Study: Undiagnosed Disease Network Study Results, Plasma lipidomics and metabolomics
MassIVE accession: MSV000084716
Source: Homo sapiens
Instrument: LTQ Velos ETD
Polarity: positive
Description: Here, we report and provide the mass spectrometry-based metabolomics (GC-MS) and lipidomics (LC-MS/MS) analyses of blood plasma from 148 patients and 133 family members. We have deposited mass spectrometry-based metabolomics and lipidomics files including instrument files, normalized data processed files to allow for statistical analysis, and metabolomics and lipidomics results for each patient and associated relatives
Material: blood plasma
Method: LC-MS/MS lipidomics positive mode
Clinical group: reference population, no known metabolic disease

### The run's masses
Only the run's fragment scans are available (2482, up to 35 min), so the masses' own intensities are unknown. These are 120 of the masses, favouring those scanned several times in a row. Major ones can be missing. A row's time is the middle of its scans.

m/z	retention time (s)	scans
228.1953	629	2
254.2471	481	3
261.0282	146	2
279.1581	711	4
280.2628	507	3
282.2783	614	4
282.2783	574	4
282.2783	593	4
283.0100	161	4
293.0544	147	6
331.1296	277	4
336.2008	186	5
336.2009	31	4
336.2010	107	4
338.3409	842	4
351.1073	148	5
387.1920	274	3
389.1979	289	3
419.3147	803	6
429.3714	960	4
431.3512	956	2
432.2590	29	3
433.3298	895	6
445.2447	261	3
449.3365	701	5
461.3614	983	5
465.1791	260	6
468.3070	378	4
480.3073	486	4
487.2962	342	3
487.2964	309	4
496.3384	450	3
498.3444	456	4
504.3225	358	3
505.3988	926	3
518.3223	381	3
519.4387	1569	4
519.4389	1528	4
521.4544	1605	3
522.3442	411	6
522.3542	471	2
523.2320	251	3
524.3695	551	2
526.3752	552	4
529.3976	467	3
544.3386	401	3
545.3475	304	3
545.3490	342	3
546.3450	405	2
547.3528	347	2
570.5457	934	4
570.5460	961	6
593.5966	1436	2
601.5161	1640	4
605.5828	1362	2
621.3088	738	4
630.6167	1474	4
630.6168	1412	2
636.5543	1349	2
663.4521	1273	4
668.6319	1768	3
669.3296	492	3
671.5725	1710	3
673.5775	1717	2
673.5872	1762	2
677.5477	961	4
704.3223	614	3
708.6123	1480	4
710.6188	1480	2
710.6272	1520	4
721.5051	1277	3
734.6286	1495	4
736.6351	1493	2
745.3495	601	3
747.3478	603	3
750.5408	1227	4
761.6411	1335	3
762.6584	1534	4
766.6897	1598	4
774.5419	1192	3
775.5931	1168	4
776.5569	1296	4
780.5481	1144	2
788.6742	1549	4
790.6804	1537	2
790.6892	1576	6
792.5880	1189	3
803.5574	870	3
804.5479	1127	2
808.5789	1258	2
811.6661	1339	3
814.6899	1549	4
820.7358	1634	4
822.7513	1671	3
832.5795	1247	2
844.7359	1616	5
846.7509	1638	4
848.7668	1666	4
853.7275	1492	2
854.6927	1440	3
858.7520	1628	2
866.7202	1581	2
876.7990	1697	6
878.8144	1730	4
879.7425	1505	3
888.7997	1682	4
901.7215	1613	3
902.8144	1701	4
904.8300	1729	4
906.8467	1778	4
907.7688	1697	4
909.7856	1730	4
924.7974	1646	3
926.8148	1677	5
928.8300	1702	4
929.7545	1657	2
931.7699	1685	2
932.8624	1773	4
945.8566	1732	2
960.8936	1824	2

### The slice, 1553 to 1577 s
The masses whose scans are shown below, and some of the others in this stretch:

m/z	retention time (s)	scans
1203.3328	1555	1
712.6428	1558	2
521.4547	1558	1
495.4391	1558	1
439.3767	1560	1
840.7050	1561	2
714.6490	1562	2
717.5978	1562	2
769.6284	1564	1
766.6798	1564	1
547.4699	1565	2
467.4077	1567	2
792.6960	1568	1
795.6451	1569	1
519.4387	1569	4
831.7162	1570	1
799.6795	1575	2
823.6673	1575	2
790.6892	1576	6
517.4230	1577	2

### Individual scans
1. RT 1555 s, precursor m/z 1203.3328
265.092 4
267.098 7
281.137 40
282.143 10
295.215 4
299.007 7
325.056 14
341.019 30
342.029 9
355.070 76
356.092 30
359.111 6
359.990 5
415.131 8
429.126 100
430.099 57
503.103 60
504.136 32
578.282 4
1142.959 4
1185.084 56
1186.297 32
Reads as siloxane background ion. A better scan would help confirm this. Confidence 0.93.

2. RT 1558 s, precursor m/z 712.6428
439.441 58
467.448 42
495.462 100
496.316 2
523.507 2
The ion is C43H86NO6+. Confidence 0.97. Class: Glycerolipids. A better scan would help confirm this.

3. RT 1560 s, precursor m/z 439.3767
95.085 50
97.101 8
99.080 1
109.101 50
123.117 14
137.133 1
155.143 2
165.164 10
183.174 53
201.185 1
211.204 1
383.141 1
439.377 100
Tentative composition C27H51O4+. Confidence 0.80. Class: Glycerolipids.
Peaks: 95.085: C7H11+; 97.101: C7H13+; 109.101: C8H13+; 123.117: C9H15+; 165.164: C12H21+; 183.174: C12H23O+; 439.377: C27H51O4+ (precursor)

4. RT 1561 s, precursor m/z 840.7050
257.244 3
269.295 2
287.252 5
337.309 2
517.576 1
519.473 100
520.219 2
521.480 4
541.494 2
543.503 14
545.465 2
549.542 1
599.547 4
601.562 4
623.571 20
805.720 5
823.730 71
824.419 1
Tentative composition C53H94NO6+. A better scan would help confirm this.

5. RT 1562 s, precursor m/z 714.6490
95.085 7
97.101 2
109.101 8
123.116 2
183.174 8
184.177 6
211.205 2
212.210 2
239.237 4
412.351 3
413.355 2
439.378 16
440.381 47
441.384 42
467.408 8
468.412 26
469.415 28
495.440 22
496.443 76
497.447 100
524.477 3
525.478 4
Tentative composition C43H86NO6+. What was isolated is the M+2 isotope of that ion.

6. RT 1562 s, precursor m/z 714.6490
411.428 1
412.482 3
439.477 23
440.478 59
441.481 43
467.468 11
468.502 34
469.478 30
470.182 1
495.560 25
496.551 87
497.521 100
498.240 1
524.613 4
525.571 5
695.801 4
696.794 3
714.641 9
Tentative composition C43H86NO6+. What was isolated is the M+2 isotope of that ion.

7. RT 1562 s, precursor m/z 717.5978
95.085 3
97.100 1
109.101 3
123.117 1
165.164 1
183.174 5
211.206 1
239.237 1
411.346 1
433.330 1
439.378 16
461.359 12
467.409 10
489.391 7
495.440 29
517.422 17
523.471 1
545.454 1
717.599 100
Likely formula C43H82O6 ([M+Na]+, ion C43H82NaO6+). Confidence 0.99. Class: Glycerolipids.
Peaks: 95.085: C7H11+; 109.101: C8H13+; 123.117: C9H15+; 183.174: C12H23O+; 439.378: C27H51O4+; 461.359: C27H50NaO4+; 467.409: C29H55O4+; 489.391: C29H54NaO4+; 495.440: C31H59O4+; 517.422: C31H58NaO4+; 523.471: C33H63O4+ loss of C10H19NaO2; 717.599: C43H82NaO6+ (precursor)

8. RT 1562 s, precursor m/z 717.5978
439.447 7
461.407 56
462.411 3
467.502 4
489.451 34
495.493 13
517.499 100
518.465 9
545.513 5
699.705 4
The ion is C43H82NaO6+. A better scan would help confirm this.

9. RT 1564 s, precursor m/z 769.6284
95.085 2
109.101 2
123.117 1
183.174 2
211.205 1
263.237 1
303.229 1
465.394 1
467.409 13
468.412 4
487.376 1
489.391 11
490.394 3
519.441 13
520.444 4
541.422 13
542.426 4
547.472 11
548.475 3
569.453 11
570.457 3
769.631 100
Likely formula C47H86O6 ([M+Na]+, ion C47H86NaO6+). Confidence 0.90. Class: Glycerolipids.
Peaks: 95.085: C7H11+; 109.101: C8H13+; 123.117: C9H15+; 183.174: C12H23O+; 211.205: C14H27O+; 263.237: C18H31O+; 303.229: C18H32NaO2+; 465.394: C29H53O4+; 467.409: C29H55O4+; 519.441: C33H59O4+; 541.422: C33H58NaO4+; 547.472: C35H63O4+; 569.453: C35H62NaO4+; 769.631: C47H86NaO6+ (precursor)

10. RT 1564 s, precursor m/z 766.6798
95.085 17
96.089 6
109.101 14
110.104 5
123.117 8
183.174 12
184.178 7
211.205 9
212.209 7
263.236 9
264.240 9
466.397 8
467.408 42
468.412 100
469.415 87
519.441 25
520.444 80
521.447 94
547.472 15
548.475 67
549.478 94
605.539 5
Tentative composition C47H90NO6+. What was isolated is the M+2 isotope of that ion.

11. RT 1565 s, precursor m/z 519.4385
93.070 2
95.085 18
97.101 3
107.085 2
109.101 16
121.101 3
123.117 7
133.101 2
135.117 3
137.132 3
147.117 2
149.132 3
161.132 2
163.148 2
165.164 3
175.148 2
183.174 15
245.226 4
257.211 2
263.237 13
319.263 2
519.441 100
The ion is C33H59O4+. Confidence 0.94. Class: Glycerolipids.
Peaks: 93.070: C7H9+; 95.085: C7H11+; 97.101: C7H13+; 107.085: C8H11+; 109.101: C8H13+; 121.101: C9H13+; 123.117: C9H15+; 133.101: C10H13+; 135.117: C10H15+; 137.132: C10H17+; 147.117: C11H15+; 149.132: C11H17+; 161.132: C12H17+; 163.148: C12H19+; 165.164: C12H21+; 175.148: C13H19+; 183.174: C12H23O+; 245.226: C18H29+; 257.211: C15H29O3+; 263.237: C18H31O+; 319.263: C21H35O2+; 519.441: C33H59O4+ (precursor)

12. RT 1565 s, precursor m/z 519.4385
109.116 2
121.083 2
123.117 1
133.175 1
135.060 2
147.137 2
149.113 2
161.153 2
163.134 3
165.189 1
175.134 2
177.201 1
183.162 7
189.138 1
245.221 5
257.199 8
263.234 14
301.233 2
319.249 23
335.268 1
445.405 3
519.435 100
Low-mass fragments fit 161.153 C9H21O2+, 147.137 C8H19O2+, 123.117 C9H15+.

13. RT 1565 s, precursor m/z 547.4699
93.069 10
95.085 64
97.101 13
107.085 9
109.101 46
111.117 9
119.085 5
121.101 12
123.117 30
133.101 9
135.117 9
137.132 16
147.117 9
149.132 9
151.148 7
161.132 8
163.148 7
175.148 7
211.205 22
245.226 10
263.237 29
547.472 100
The ion is C35H63O4+. Confidence 0.97. Class: Glycerolipids.
Peaks: 93.069: C7H9+; 95.085: C7H11+; 97.101: C7H13+; 107.085: C8H11+; 109.101: C8H13+; 111.117: C8H15+; 119.085: C9H11+; 121.101: C9H13+; 123.117: C9H15+; 133.101: C10H13+; 135.117: C10H15+; 137.132: C10H17+; 147.117: C11H15+; 149.132: C11H17+; 151.148: C11H19+; 161.132: C12H17+; 163.148: C12H19+; 175.148: C13H19+; 211.205: C14H27O+; 245.226: C18H29+; 263.237: C18H31O+; 547.472: C35H63O4+ (precursor)

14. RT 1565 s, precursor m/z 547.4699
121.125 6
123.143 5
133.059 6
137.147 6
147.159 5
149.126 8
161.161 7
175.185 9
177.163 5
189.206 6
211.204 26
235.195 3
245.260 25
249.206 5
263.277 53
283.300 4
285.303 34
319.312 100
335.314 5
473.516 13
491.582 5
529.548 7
The ion is C35H63O4+. A better scan would help confirm this.

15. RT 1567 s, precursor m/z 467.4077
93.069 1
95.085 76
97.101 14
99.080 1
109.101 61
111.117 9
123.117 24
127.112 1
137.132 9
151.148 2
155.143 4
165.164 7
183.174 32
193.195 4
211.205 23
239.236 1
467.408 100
Tentative composition C29H55O4+. Confidence 0.66.
Peaks: 95.085: C7H11+; 97.101: C7H13+; 109.101: C8H13+; 111.117: C8H15+; 123.117: C9H15+; 137.132: C10H17+; 155.143: C10H19O+; 165.164: C12H21+; 183.174: C12H23O+; 193.195: C14H25+; 211.205: C14H27O+; 467.408: C29H55O4+ (precursor)

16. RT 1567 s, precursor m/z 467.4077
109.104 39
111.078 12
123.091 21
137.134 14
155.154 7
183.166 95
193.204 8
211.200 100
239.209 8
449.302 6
Tentative composition C29H55O4+.

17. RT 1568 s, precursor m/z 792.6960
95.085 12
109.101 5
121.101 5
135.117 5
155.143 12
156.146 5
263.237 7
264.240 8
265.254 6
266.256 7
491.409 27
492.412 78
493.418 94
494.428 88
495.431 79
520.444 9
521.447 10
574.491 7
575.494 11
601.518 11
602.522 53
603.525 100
Tentative composition C49H92NO6+. What was isolated is the M+2 isotope of that ion.

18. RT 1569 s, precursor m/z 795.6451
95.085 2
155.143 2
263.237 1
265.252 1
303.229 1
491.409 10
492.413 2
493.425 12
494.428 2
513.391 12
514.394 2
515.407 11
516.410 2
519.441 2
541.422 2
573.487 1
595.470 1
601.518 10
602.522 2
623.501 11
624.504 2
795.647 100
Tentative composition C49H88NaO6+.
Peaks: 95.085: C7H11+; 155.143: C10H19O+; 263.237: C18H31O+; 265.252: C18H33O+; 303.229: C18H32NaO2+; 491.409: C31H55O4+; 493.425: C31H57O4+; 519.441: C33H59O4+; 573.487: C37H65O4+; 595.470: C37H64NaO4+; 601.518: C39H69O4+ loss of C10H19NaO2; 623.501: C39H68NaO4+ loss of C10H20O2; 795.647: C49H88NaO6+ (precursor)

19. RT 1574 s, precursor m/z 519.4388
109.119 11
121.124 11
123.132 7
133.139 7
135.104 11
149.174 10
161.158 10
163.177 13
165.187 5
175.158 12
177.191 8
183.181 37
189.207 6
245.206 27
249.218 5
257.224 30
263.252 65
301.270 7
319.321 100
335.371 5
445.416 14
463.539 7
Tentative composition C33H59O4+. A better scan would help confirm this.

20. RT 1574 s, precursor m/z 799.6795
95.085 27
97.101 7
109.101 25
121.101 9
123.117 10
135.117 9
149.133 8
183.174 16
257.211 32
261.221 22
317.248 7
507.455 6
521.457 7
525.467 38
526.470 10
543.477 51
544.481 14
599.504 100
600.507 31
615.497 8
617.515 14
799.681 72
Likely formula C51H90O6 ([M+H]+, ion C51H91O6+). Confidence 0.92. Class: Glycerolipids.
Peaks: 95.085: C7H11+; 97.101: C7H13+; 109.101: C8H13+; 121.101: C9H13+; 123.117: C9H15+; 135.117: C10H15+; 149.133: C11H17+; 183.174: C12H23O+; 257.211: C15H29O3+; 261.221: C18H29O+; 317.248: C21H33O2+; 507.455: C36H59O+; 521.457: C33H61O4+; 525.467: C36H61O2+; 543.477: C36H63O3+; 599.504: C39H67O4+; 615.497: C39H67O5+ loss of C12H24O; 617.515: C39H69O5+ loss of C12H22O; 799.681: C51H91O6+ (precursor)

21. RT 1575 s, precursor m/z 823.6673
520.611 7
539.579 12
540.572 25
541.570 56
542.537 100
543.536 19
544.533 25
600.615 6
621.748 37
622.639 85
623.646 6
Tentative composition C51H90NaO6+.

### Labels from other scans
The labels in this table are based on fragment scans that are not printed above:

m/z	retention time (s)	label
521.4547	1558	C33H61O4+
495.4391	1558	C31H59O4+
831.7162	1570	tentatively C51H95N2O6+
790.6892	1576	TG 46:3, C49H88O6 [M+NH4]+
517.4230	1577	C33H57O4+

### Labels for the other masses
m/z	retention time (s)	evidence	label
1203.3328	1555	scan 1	probably a siloxane background ion
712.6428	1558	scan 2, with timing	probably [M+NH4]+ of the molecule that gives 717.5978 (C43H82O6)
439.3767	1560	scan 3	tentatively C27H51O4+
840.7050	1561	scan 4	tentatively C53H94NO6+
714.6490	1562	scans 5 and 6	perhaps an isotope peak of C43H86NO6+
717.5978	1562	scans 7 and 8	probably C43H82O6 [M+Na]+
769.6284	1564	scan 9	probably C47H86O6 [M+Na]+
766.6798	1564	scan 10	perhaps an isotope peak of C47H90NO6+
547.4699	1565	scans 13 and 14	C35H63O4+
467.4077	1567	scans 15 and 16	tentatively C29H55O4+
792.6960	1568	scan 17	perhaps an isotope peak of C49H92NO6+
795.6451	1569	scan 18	tentatively C49H88NaO6+
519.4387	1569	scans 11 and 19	C33H59O4+
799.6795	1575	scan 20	probably C51H90O6 [M+H]+
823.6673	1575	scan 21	perhaps an isotope peak of C51H90NaO6+

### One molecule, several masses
- At 1562 s, 2 masses probably come from one molecule, C43H82O6: 717.5978 [M+Na]+ and 712.6428 [M+NH4]+.